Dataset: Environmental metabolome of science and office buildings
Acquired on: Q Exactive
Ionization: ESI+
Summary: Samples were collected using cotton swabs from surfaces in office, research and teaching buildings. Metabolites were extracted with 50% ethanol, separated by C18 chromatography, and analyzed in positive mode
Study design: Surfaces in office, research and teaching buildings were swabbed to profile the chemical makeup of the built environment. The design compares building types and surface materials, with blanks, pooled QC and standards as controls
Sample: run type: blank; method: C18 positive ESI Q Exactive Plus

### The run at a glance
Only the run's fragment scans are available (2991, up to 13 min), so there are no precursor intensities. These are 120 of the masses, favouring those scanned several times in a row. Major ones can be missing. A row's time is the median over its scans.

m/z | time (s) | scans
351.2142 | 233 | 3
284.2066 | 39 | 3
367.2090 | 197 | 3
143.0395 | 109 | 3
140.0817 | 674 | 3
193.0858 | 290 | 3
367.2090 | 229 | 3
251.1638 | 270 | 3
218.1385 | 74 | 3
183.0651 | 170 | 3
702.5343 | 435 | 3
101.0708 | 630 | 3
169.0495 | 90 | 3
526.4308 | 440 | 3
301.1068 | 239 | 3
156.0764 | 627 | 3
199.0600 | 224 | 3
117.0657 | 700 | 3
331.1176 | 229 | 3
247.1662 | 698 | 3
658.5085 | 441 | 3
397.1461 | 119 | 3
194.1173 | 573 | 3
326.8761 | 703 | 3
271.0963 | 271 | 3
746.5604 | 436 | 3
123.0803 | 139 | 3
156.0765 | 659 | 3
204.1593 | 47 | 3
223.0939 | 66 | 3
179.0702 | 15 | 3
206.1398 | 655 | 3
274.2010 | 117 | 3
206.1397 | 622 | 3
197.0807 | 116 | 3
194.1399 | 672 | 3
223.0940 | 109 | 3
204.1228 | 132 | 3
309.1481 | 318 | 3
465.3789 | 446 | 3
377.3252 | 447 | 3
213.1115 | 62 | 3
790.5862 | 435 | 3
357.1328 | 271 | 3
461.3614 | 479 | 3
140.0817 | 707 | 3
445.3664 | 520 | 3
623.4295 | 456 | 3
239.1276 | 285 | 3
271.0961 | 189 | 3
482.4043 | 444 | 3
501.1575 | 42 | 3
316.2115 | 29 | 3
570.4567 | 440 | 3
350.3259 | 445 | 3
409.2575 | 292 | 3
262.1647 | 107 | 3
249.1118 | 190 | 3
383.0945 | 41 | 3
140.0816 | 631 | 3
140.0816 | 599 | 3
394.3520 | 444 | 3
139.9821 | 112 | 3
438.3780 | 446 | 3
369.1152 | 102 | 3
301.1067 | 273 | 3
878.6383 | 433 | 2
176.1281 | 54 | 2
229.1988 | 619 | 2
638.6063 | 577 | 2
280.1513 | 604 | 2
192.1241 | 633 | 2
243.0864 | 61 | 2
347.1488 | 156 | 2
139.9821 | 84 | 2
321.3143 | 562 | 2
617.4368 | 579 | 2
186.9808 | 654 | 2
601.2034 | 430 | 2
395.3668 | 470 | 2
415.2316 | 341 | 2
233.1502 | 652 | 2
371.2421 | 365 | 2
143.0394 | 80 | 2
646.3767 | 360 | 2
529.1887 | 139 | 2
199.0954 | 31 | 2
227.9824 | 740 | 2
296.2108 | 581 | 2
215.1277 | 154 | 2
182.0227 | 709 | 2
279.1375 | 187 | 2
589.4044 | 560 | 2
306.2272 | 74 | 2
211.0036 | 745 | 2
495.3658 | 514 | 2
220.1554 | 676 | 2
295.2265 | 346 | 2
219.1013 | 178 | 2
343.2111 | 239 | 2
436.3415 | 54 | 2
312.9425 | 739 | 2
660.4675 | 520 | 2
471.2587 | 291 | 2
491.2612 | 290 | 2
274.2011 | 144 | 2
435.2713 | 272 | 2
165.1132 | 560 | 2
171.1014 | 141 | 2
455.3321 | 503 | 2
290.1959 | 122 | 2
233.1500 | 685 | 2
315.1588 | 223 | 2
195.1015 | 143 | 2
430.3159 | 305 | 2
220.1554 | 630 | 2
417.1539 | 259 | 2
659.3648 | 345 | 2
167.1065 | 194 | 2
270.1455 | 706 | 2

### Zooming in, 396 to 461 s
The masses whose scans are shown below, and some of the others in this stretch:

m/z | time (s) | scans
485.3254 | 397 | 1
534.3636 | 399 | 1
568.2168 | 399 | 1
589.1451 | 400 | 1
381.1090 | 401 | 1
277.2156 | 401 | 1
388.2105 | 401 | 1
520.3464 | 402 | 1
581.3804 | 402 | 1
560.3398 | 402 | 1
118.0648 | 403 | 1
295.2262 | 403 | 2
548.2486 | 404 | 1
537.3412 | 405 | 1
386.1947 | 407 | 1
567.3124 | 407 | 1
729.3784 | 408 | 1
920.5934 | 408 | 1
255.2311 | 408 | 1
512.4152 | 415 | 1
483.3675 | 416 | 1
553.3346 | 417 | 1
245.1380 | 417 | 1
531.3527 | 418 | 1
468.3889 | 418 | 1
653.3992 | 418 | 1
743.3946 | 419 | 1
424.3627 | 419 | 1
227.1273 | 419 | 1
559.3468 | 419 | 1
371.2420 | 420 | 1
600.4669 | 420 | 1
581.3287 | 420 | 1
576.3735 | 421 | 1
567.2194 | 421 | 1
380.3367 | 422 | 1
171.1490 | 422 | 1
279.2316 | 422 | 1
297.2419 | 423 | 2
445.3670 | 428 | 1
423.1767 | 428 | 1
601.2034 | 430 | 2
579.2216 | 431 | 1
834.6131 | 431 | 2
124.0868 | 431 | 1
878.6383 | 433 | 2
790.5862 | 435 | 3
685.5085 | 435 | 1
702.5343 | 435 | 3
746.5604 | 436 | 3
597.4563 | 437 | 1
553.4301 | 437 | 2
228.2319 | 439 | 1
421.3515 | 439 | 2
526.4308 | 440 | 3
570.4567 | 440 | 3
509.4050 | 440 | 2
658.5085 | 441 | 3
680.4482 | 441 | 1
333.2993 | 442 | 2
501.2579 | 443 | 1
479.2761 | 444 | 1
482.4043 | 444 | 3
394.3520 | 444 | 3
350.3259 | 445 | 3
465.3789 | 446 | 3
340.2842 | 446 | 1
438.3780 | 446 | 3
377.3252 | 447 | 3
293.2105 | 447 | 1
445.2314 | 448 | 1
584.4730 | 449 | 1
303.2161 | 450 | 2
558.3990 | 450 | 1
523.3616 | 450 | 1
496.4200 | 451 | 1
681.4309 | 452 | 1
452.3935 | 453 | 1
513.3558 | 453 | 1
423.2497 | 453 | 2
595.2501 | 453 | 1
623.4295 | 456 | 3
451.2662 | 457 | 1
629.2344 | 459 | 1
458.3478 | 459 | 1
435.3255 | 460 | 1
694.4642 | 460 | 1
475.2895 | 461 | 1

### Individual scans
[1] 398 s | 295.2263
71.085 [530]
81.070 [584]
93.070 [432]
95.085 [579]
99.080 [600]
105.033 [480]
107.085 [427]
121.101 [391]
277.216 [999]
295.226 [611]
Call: The ion is C18H31O3+.
Peak assignments: 71.085 C5H11+; 81.070 C6H9+; 93.070 C7H9+; 95.085 C7H11+; 99.080 C6H11O+; 105.033 C7H5O+; 107.085 C8H11+; 277.216 C18H29O2+; 295.226 C18H31O3+ precursor

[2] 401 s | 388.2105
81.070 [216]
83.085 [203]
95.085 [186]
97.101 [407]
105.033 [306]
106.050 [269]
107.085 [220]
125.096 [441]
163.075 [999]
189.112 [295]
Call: Tentative composition C22H30NO5+. A better scan would help confirm this.
Peak assignments: 81.070 C6H9+; 83.085 C6H11+; 95.085 C7H11+; 97.101 C7H13+; 105.033 C7H5O+; 107.085 C8H11+; 163.075 C10H11O2+; 189.112 C9H17O4+

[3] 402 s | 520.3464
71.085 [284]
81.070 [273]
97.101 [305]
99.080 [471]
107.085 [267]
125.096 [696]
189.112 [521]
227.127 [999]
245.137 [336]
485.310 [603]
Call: Neutral losses: H2O + NH3 to 485.310. Low-mass fragments fit 107.085 C8H11+, 99.080 C6H11O+, 97.101 C7H13+, 81.070 C6H9+, 71.085 C5H11+. Ranked ion formulas (unconfirmed): C26H50NO9+, score 0.49. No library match.

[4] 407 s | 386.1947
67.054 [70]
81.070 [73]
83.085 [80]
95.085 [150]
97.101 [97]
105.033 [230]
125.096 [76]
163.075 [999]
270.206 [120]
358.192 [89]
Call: Low-mass fragments fit 97.101 C7H13+, 95.085 C7H11+, 83.085 C6H11+, 81.070 C6H9+, 67.054 C5H7+. Ranked ion formulas (unconfirmed): C22H28NO5+, score 0.17. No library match.

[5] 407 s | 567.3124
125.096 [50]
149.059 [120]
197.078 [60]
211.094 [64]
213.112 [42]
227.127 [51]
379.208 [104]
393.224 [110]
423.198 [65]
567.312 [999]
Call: Tentative composition C28H48NaO10+.
Peak assignments: 149.059 C9H9O2+; 197.078 C8H14NaO4+; 211.094 C9H16NaO4+; 213.112 C11H17O4+; 227.127 C12H19O4+; 379.208 C19H32NaO6+; 393.224 C20H34NaO6+; 423.198 C20H32NaO8+; 567.312 C28H48NaO10+ precursor

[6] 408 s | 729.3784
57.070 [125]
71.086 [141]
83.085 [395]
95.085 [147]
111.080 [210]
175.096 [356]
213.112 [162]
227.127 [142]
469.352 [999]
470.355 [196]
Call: Tentative composition C31H53N8O12+. The call may need more than this one scan.
Peak assignments: 57.070 C4H9+; 71.086 C5H11+; 83.085 C6H11+; 95.085 C7H11+; 111.080 C7H11O+; 175.096 C8H15O4+; 213.112 C11H17O4+; 227.127 C12H19O4+

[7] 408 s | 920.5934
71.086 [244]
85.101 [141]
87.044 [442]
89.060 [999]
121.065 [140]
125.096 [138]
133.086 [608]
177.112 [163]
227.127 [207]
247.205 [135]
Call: Tentative composition C45H87NNaO16+. This ion alone may not settle the call.
Peak assignments: 71.086 C5H11+; 85.101 C6H13+; 87.044 C4H7O2+; 89.060 C4H9O2+; 121.065 C8H9O+; 133.086 C6H13O3+; 177.112 C8H17O4+; 227.127 C12H19O4+; 247.205 C17H27O+

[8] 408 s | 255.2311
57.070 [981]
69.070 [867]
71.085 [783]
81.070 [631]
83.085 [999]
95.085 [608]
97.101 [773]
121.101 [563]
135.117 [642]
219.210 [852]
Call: The ion is C16H31O2+. Likely class: Fatty Acyls.
Peak assignments: 57.070 C4H9+; 69.070 C5H9+; 71.085 C5H11+; 81.070 C6H9+; 83.085 C6H11+; 95.085 C7H11+; 97.101 C7H13+; 135.117 C10H15+; 219.210 C16H27+

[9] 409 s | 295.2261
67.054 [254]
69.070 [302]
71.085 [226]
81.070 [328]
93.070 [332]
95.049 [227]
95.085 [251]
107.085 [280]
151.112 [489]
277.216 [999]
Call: C18H31O3+; most likely C18H30O3 as [M+H]+. No structure assigned. Likely class: Fatty Acyls.
Peak assignments: 67.054 C5H7+; 69.070 C5H9+; 71.085 C5H11+; 81.070 C6H9+; 93.070 C7H9+; 95.049 C6H7O+; 95.085 C7H11+; 107.085 C8H11+; 151.112 C10H15O+; 277.216 C18H29O2+

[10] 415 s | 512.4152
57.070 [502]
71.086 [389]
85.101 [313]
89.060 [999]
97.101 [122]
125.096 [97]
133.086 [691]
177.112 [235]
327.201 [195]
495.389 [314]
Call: Tentatively Dodecylheptaglycol, CCCCCCCCCCCCOCCOCCOCCOCCOCCOCCOCCO or a related isomer (C26H54O8, [M+NH4]+). Likely class: Organooxygen compounds.
Peak assignments: 57.070 C4H9+; 71.086 C5H11+; 85.101 C6H13+; 89.060 C4H9O2+; 97.101 C7H13+; 133.086 C6H13O3+; 177.112 C8H17O4+; 327.201 C14H31O8+; 495.389 C26H55O8+

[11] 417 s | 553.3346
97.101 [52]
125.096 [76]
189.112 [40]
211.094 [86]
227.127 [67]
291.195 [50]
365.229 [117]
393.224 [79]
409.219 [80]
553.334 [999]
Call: Tentative composition C28H50NaO9+.
Peak assignments: 97.101 C7H13+; 189.112 C9H17O4+; 211.094 C9H16NaO4+; 227.127 C12H19O4+; 291.195 C18H27O3+; 365.229 C19H34NaO5+; 393.224 C20H34NaO6+; 409.219 C20H34NaO7+; 553.334 C28H50NaO9+ precursor

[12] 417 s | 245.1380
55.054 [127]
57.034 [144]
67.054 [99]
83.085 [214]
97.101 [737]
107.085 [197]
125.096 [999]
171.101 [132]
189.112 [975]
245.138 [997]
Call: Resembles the [M+H]+ spectrum of Diethyl 2-methyl-3-oxosuccinate (CCOC(=O)C(=O)C(C)C(=O)OCC, m/z 203.0914); the precursor differs by +C3H6. Ion C12H21O5+, neutral C12H20O5. The link is tentative.
Peak assignments: 55.054 C4H7+; 57.034 C3H5O+; 67.054 C5H7+; 83.085 C6H11+; 97.101 C7H13+; 107.085 C8H11+; 171.101 C9H15O3+; 189.112 C9H17O4+; 245.138 C12H21O5+ precursor

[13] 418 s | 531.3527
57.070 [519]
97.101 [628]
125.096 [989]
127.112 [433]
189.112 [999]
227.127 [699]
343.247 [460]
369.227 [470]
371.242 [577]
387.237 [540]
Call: Tentative composition C28H51O9+.
Peak assignments: 57.070 C4H9+; 97.101 C7H13+; 127.112 C8H15O+; 189.112 C9H17O4+; 227.127 C12H19O4+; 343.247 C19H35O5+; 369.227 C20H33O6+; 371.242 C20H35O6+; 387.237 C20H35O7+

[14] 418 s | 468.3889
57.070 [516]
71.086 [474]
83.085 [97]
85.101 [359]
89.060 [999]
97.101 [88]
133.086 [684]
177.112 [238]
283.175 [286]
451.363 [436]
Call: Tentatively Hexaethylene glycol monododecyl ether, CCCCCCCCCCCCOCCOCCOCCOCCOCCOCCO or a related isomer (C24H50O7, [M+NH4]+). Likely class: Organooxygen compounds.
Peak assignments: 57.070 C4H9+; 71.086 C5H11+; 83.085 C6H11+; 85.101 C6H13+; 97.101 C7H13+; 283.175 C12H27O7+; 451.363 C24H51O7+

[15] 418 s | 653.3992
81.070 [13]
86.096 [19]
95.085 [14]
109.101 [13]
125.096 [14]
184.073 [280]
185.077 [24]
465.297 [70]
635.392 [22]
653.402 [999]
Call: Ranked ion formulas (unconfirmed): C34H57N2O10+, score 0.82. If C34H57N2O10+: fragment formulas: 465.297 C25H41N2O6+, 109.101 C8H13+, 95.085 C7H11+, 86.096 C5H12N+, 81.070 C6H9+. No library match.

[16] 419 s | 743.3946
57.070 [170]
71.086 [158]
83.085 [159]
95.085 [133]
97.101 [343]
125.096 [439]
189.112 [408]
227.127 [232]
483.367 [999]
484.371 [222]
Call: Tentatively the lipid PI 25:1;O2 (C34H63O15P, [M+H]+).
Peak assignments: 57.070 C4H9+; 71.086 C5H11+; 83.085 C6H11+; 95.085 C7H11+; 97.101 C7H13+; 189.112 C9H17O4+; 227.127 C12H19O4+; 483.367 C28H51O6+

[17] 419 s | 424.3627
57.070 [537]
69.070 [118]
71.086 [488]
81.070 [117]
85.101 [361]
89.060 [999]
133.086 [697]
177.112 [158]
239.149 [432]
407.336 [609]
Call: Tentatively Laureth-5, CCCCCCCCCCCCOCCOCCOCCOCCOCCO or a related isomer (C22H46O6, [M+NH4]+).
Peak assignments: 57.070 C4H9+; 69.070 C5H9+; 71.086 C5H11+; 81.070 C6H9+; 85.101 C6H13+; 239.149 C10H23O6+; 407.336 C22H47O6+

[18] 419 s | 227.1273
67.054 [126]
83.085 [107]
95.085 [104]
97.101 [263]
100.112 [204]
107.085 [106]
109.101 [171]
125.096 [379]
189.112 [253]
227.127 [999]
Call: The ion is C12H19O4+. A better scan would help confirm this.
Peak assignments: 67.054 C5H7+; 83.085 C6H11+; 95.085 C7H11+; 97.101 C7H13+; 107.085 C8H11+; 109.101 C8H13+; 189.112 C9H17O4+; 227.127 C12H19O4+ precursor

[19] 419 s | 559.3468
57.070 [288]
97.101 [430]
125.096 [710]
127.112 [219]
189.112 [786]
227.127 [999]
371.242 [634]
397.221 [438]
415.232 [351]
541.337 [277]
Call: Tentative composition C29H51O10+.
Peak assignments: 57.070 C4H9+; 97.101 C7H13+; 127.112 C8H15O+; 189.112 C9H17O4+; 227.127 C12H19O4+; 371.242 C20H35O6+; 397.221 C21H33O7+; 415.232 C21H35O8+; 541.337 C29H49O9+

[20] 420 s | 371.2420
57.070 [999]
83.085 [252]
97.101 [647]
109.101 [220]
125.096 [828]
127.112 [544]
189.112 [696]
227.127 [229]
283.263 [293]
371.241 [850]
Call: Tentative composition C20H35O6+.
Peak assignments: 57.070 C4H9+; 83.085 C6H11+; 97.101 C7H13+; 109.101 C8H13+; 127.112 C8H15O+; 189.112 C9H17O4+; 227.127 C12H19O4+; 283.263 C18H35O2+; 371.241 C20H35O6+ precursor

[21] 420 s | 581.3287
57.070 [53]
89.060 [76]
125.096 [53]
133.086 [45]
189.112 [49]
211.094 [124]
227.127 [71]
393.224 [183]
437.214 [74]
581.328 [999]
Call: Tentative composition C29H50NaO10+.
Peak assignments: 57.070 C4H9+; 89.060 C4H9O2+; 133.086 C6H13O3+; 189.112 C9H17O4+; 211.094 C9H16NaO4+; 227.127 C12H19O4+; 393.224 C20H34NaO6+; 437.214 C21H34NaO8+; 581.328 C29H50NaO10+ precursor

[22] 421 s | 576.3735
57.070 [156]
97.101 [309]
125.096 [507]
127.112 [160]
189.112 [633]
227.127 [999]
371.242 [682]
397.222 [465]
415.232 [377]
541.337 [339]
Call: Tentative composition C29H54NO10+.
Peak assignments: 57.070 C4H9+; 97.101 C7H13+; 127.112 C8H15O+; 189.112 C9H17O4+; 227.127 C12H19O4+; 371.242 C20H35O6+; 415.232 C21H35O8+; 541.337 C29H49O9+

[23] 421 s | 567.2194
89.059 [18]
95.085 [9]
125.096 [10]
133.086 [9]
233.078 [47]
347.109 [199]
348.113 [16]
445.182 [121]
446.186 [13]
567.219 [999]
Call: C29H36NaO10+; most likely C29H36O10 as [M+Na]+. No structure assigned.
Peak assignments: 89.059 C4H9O2+; 95.085 C7H11+; 133.086 C6H13O3+; 233.078 C11H14NaO4+; 347.109 C16H20NaO7+; 445.182 C22H30NaO8+; 567.219 C29H36NaO10+ precursor
Ranked candidates for C29H36O10 [M+Na]+: 10-Deacetylbaccatin III, CC(=O)OC12COC1CC(O)C1(C)C(=O)C(O)C3=C(C)C(O)CC(O)(C(OC(=O)c4ccccc4)C21)C3(C)C 0.47; C=C(C)C12OC3(C)OC1C1C(O)C(C)(O)C(O)C4(O)C(O)C(C)=CC4C1(O3)C(C)C2OC(=O)c1ccccc1 0.07; not listed 0.46

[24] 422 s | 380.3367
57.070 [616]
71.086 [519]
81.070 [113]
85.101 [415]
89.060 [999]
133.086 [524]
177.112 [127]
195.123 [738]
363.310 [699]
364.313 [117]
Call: Likely 3,6,9,12-Tetraoxatetracosan-1-ol, CCCCCCCCCCCCOCCOCCOCCOCCO or a close isomer (C20H42O5, [M+NH4]+).
Peak assignments: 57.070 C4H9+; 71.086 C5H11+; 81.070 C6H9+; 85.101 C6H13+; 195.123 C8H19O5+; 363.310 C20H43O5+

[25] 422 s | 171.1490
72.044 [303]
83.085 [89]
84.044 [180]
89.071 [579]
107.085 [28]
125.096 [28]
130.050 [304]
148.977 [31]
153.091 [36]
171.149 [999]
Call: C9H19N2O+; most likely C9H18N2O as [M+H]+. No structure assigned.
Peak assignments: 72.044 C3H6NO+; 83.085 C6H11+; 84.044 C4H6NO+; 89.071 C3H9N2O+; 107.085 C8H11+; 171.149 C9H19N2O+ precursor
Ranked candidates for C9H18N2O [M+H]+: 3-Cyclohexyl-1,1-dimethylurea, CN(C)C(=O)NC1CCCCC1 0.14; not listed 0.86

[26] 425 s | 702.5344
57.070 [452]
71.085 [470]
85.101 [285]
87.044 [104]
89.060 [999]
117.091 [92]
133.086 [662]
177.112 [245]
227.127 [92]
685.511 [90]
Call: C35H76NO12+; most likely C35H72O12 as [M+NH4]+. No structure assigned. Likely class: Organooxygen compounds.
Peak assignments: 57.070 C4H9+; 71.085 C5H11+; 85.101 C6H13+; 87.044 C4H7O2+; 89.060 C4H9O2+; 117.091 C6H13O2+; 133.086 C6H13O3+; 177.112 C8H17O4+; 227.127 C12H19O4+; 685.511 C35H73O12+

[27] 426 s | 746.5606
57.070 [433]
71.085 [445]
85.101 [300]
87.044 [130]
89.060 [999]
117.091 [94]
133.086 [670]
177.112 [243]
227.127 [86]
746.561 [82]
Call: C37H80NO13+; most likely C37H76O13 as [M+NH4]+. No structure assigned.
Peak assignments: 57.070 C4H9+; 71.085 C5H11+; 85.101 C6H13+; 87.044 C4H7O2+; 89.060 C4H9O2+; 117.091 C6H13O2+; 133.086 C6H13O3+; 177.112 C8H17O4+; 227.127 C12H19O4+; 746.561 C37H80NO13+ precursor

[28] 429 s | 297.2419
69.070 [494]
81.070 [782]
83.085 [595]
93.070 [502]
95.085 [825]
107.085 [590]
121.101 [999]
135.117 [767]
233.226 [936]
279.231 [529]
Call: The ion is C18H33O3+.
Peak assignments: 69.070 C5H9+; 81.070 C6H9+; 83.085 C6H11+; 93.070 C7H9+; 95.085 C7H11+; 107.085 C8H11+; 135.117 C10H15+; 233.226 C17H29+; 279.231 C18H31O2+

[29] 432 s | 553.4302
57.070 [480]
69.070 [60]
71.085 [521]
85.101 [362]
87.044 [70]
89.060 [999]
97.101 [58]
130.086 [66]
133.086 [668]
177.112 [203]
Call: C29H61O9+; most likely C29H60O9 as [M+H]+. No structure assigned. Likely class: Organooxygen compounds.
Peak assignments: 57.070 C4H9+; 69.070 C5H9+; 71.085 C5H11+; 85.101 C6H13+; 87.044 C4H7O2+; 89.060 C4H9O2+; 97.101 C7H13+; 133.086 C6H13O3+; 177.112 C8H17O4+
Ranked candidates for C29H60O9 [M+H]+: CCCCCCCCCCCCCOCCOCCOCCOCCOCCOCCOCCOCCO 0.27; CCCCCCC(C)CCCCCOCCOCCOCCOCCOCCOCCOCCOCCO (in silico) 0.03; not listed 0.70

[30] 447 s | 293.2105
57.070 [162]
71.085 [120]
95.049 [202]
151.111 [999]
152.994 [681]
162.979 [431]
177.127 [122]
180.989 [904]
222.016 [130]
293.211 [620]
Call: The ion is C18H29O3+.

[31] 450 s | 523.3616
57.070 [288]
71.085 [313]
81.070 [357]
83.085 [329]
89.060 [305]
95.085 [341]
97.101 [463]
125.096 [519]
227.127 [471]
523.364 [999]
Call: Tentative composition C30H51O7+.
Peak assignments: 57.070 C4H9+; 71.085 C5H11+; 81.070 C6H9+; 83.085 C6H11+; 95.085 C7H11+; 97.101 C7H13+; 227.127 C12H19O4+; 523.364 C30H51O7+ precursor

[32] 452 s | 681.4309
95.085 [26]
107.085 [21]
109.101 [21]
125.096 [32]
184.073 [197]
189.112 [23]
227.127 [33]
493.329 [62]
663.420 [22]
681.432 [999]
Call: Neutral losses: H2O to 663.420. Low-mass fragments fit 109.101 C8H13+, 107.085 C8H11+, 95.085 C7H11+. Formula: undetermined. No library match.

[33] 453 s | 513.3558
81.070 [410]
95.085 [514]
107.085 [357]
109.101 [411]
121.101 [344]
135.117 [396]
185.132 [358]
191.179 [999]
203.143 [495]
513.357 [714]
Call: Tentative composition C30H50NaO5+. A better scan would help confirm this.
Peak assignments: 81.070 C6H9+; 95.085 C7H11+; 107.085 C8H11+; 109.101 C8H13+; 135.117 C10H15+; 185.132 C14H17+; 191.179 C14H23+; 203.143 C14H19O+; 513.357 C30H50NaO5+ precursor

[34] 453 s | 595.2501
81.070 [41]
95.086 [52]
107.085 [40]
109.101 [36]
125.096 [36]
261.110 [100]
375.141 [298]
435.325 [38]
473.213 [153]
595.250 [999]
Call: C31H40NaO10+; most likely C31H40O10 as [M+Na]+. No structure assigned.
Peak assignments: 81.070 C6H9+; 95.086 C7H11+; 107.085 C8H11+; 109.101 C8H13+; 261.110 C13H18NaO4+; 375.141 C18H24NaO7+; 473.213 C24H34NaO8+; 595.250 C31H40NaO10+ precursor

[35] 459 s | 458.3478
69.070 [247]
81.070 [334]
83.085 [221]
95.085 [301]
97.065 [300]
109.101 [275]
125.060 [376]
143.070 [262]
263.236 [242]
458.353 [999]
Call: C25H48NO6+; most likely C25H44O6 as [M+NH4]+. No structure assigned.
Peak assignments: 69.070 C5H9+; 81.070 C6H9+; 83.085 C6H11+; 95.085 C7H11+; 97.065 C6H9O+; 109.101 C8H13+; 125.060 C7H9O2+; 143.070 C7H11O3+; 263.236 C18H31O+

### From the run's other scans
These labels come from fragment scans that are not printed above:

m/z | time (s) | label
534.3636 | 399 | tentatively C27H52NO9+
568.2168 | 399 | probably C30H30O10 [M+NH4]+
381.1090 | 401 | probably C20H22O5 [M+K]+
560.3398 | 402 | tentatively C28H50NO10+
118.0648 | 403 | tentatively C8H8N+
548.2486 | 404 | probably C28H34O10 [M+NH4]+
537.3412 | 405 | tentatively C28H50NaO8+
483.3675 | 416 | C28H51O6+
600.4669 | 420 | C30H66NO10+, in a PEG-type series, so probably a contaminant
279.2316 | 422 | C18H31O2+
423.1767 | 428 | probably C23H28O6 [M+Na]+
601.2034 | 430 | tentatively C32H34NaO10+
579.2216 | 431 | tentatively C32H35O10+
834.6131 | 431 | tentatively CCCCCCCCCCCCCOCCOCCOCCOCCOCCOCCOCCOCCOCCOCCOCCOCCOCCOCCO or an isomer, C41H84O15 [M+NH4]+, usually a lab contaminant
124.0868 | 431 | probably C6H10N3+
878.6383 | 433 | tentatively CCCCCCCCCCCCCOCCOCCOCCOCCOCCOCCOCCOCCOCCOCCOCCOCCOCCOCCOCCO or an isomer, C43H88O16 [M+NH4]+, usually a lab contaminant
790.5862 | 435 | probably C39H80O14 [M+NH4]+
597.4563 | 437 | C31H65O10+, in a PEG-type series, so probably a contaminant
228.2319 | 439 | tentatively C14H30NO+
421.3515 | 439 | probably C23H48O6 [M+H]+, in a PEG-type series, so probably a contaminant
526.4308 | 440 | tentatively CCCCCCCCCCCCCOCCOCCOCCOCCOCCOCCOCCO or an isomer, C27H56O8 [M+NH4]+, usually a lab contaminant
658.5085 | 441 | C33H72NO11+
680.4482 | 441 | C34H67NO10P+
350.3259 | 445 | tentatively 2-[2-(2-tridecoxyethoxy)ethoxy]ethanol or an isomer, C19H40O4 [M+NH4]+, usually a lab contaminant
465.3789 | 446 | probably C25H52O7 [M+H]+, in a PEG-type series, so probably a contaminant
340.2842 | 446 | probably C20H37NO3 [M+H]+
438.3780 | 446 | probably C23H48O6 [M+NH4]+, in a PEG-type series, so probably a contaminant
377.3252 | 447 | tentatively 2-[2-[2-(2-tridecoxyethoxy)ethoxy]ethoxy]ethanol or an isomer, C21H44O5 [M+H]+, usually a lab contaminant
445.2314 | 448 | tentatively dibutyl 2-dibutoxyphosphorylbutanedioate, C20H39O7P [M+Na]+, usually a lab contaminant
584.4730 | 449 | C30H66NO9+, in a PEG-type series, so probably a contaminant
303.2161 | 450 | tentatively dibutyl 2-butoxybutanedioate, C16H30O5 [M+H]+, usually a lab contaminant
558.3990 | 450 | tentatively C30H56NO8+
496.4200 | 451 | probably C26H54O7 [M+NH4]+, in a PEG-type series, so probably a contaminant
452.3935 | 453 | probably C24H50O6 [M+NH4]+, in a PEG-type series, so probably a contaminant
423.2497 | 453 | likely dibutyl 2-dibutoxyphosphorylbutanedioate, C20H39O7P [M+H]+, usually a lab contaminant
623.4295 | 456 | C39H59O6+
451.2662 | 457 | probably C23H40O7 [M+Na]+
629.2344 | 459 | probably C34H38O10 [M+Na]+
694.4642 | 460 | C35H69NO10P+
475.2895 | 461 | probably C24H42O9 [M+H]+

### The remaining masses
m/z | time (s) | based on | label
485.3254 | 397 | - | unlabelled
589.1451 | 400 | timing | probably [M+K]+ of the molecule that gives 568.2168 (C30H30O10)
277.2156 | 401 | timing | probably [M+H-H2O]+ of the molecule that gives 295.2262 (C18H30O3)
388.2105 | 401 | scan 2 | tentatively C22H30NO5+
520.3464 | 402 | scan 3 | unlabelled
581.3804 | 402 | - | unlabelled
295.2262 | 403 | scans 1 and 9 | probably C18H30O3 [M+H]+
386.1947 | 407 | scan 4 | unlabelled
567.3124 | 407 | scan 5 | tentatively C28H48NaO10+
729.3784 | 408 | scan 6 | tentatively C31H53N8O12+
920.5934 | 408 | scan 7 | tentatively C45H87NNaO16+
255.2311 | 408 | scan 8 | C16H31O2+
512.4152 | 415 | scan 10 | tentatively Dodecylheptaglycol or an isomer, C26H54O8 [M+NH4]+, usually a lab contaminant
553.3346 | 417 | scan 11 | tentatively C28H50NaO9+
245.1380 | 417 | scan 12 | probably C12H20O5 [M+H]+
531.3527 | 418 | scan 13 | tentatively C28H51O9+
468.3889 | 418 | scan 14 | tentatively Hexaethylene glycol monododecyl ether or an isomer, C24H50O7 [M+NH4]+, usually a lab contaminant
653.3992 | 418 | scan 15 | unlabelled
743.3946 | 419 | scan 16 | tentatively PI 25:1;O2, C34H63O15P [M+H]+
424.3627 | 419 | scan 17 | tentatively Laureth-5 or an isomer, C22H46O6 [M+NH4]+, usually a lab contaminant
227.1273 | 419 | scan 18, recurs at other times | probably C12H19O4+ (perhaps background, or a peak's tail)
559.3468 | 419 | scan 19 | tentatively C29H51O10+
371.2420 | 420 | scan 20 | tentatively C20H35O6+
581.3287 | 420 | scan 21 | tentatively C29H50NaO10+
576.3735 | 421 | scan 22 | tentatively C29H54NO10+
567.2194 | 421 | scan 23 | probably C29H36O10 [M+Na]+
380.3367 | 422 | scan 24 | likely 3,6,9,12-Tetraoxatetracosan-1-ol or an isomer, C20H42O5 [M+NH4]+, usually a lab contaminant
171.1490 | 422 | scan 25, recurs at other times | probably C9H18N2O [M+H]+ (perhaps background, or a peak's tail)
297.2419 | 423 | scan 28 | C18H33O3+
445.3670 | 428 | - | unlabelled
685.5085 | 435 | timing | probably [M+H]+ of the molecule that gives 702.5343 (C35H72O12)
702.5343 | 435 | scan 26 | probably C35H72O12 [M+NH4]+
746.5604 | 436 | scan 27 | probably C37H76O13 [M+NH4]+
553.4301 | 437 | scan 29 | probably C29H60O9 [M+H]+, in a PEG-type series, so probably a contaminant
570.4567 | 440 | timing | probably [M+NH4]+ of the molecule that gives 553.4301 (C29H60O9), in a PEG-type series, so probably a contaminant
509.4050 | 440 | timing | probably [M+H]+ of the molecule that gives 526.4308 (tentatively CCCCCCCCCCCCCOCCOCCOCCOCCOCCOCCOCCO or an isomer), usually a lab contaminant
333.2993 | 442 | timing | probably [M+H]+ of the molecule that gives 350.3259 (tentatively 2-[2-(2-tridecoxyethoxy)ethoxy]ethanol or an isomer), usually a lab contaminant
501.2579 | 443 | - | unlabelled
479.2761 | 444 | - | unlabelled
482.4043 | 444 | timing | probably [M+NH4]+ of the molecule that gives 465.3789 (C25H52O7), in a PEG-type series, so probably a contaminant
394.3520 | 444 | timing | probably [M+NH4]+ of the molecule that gives 377.3252 (C21H44O5), usually a lab contaminant
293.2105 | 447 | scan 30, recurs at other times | probably C18H29O3+ (perhaps background, or a peak's tail)
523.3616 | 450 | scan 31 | tentatively C30H51O7+
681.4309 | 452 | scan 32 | unlabelled
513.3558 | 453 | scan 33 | tentatively C30H50NaO5+
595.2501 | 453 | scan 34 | probably C31H40O10 [M+Na]+
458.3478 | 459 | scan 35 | probably C25H44O6 [M+NH4]+
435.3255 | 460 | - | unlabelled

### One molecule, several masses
- At 399 s, 2 masses probably come from one molecule, C30H30O10: 568.2168 [M+NH4]+ and 589.1451 [M+K]+.
- At 403 s, 2 masses probably come from one molecule, C18H30O3: 295.2262 [M+H]+ and 277.2156 [M+H-H2O]+.
- At 435 s, 2 masses probably come from one molecule, C35H72O12: 702.5343 [M+NH4]+ and 685.5085 [M+H]+.
- At 437 s, 2 masses probably come from one molecule, C29H60O9, in a PEG-type series, so probably a contaminant: 553.4301 [M+H]+ and 570.4567 [M+NH4]+.
- At 440 s, 2 masses probably come from one molecule, tentatively CCCCCCCCCCCCCOCCOCCOCCOCCOCCOCCOCCO or an isomer (C27H56O8), usually a lab contaminant: 526.4308 [M+NH4]+ and 509.4050 [M+H]+.
- At 445 s, 2 masses probably come from one molecule, tentatively 2-[2-(2-tridecoxyethoxy)ethoxy]ethanol or an isomer (C19H40O4), usually a lab contaminant: 350.3259 [M+NH4]+ and 333.2993 [M+H]+.
- At 446 s, 2 masses probably come from one molecule, C25H52O7, in a PEG-type series, so probably a contaminant: 465.3789 [M+H]+ and 482.4043 [M+NH4]+.
- At 447 s, 2 masses probably come from one molecule, tentatively 2-[2-[2-(2-tridecoxyethoxy)ethoxy]ethoxy]ethanol or an isomer (C21H44O5), usually a lab contaminant: 377.3252 [M+H]+ and 394.3520 [M+NH4]+.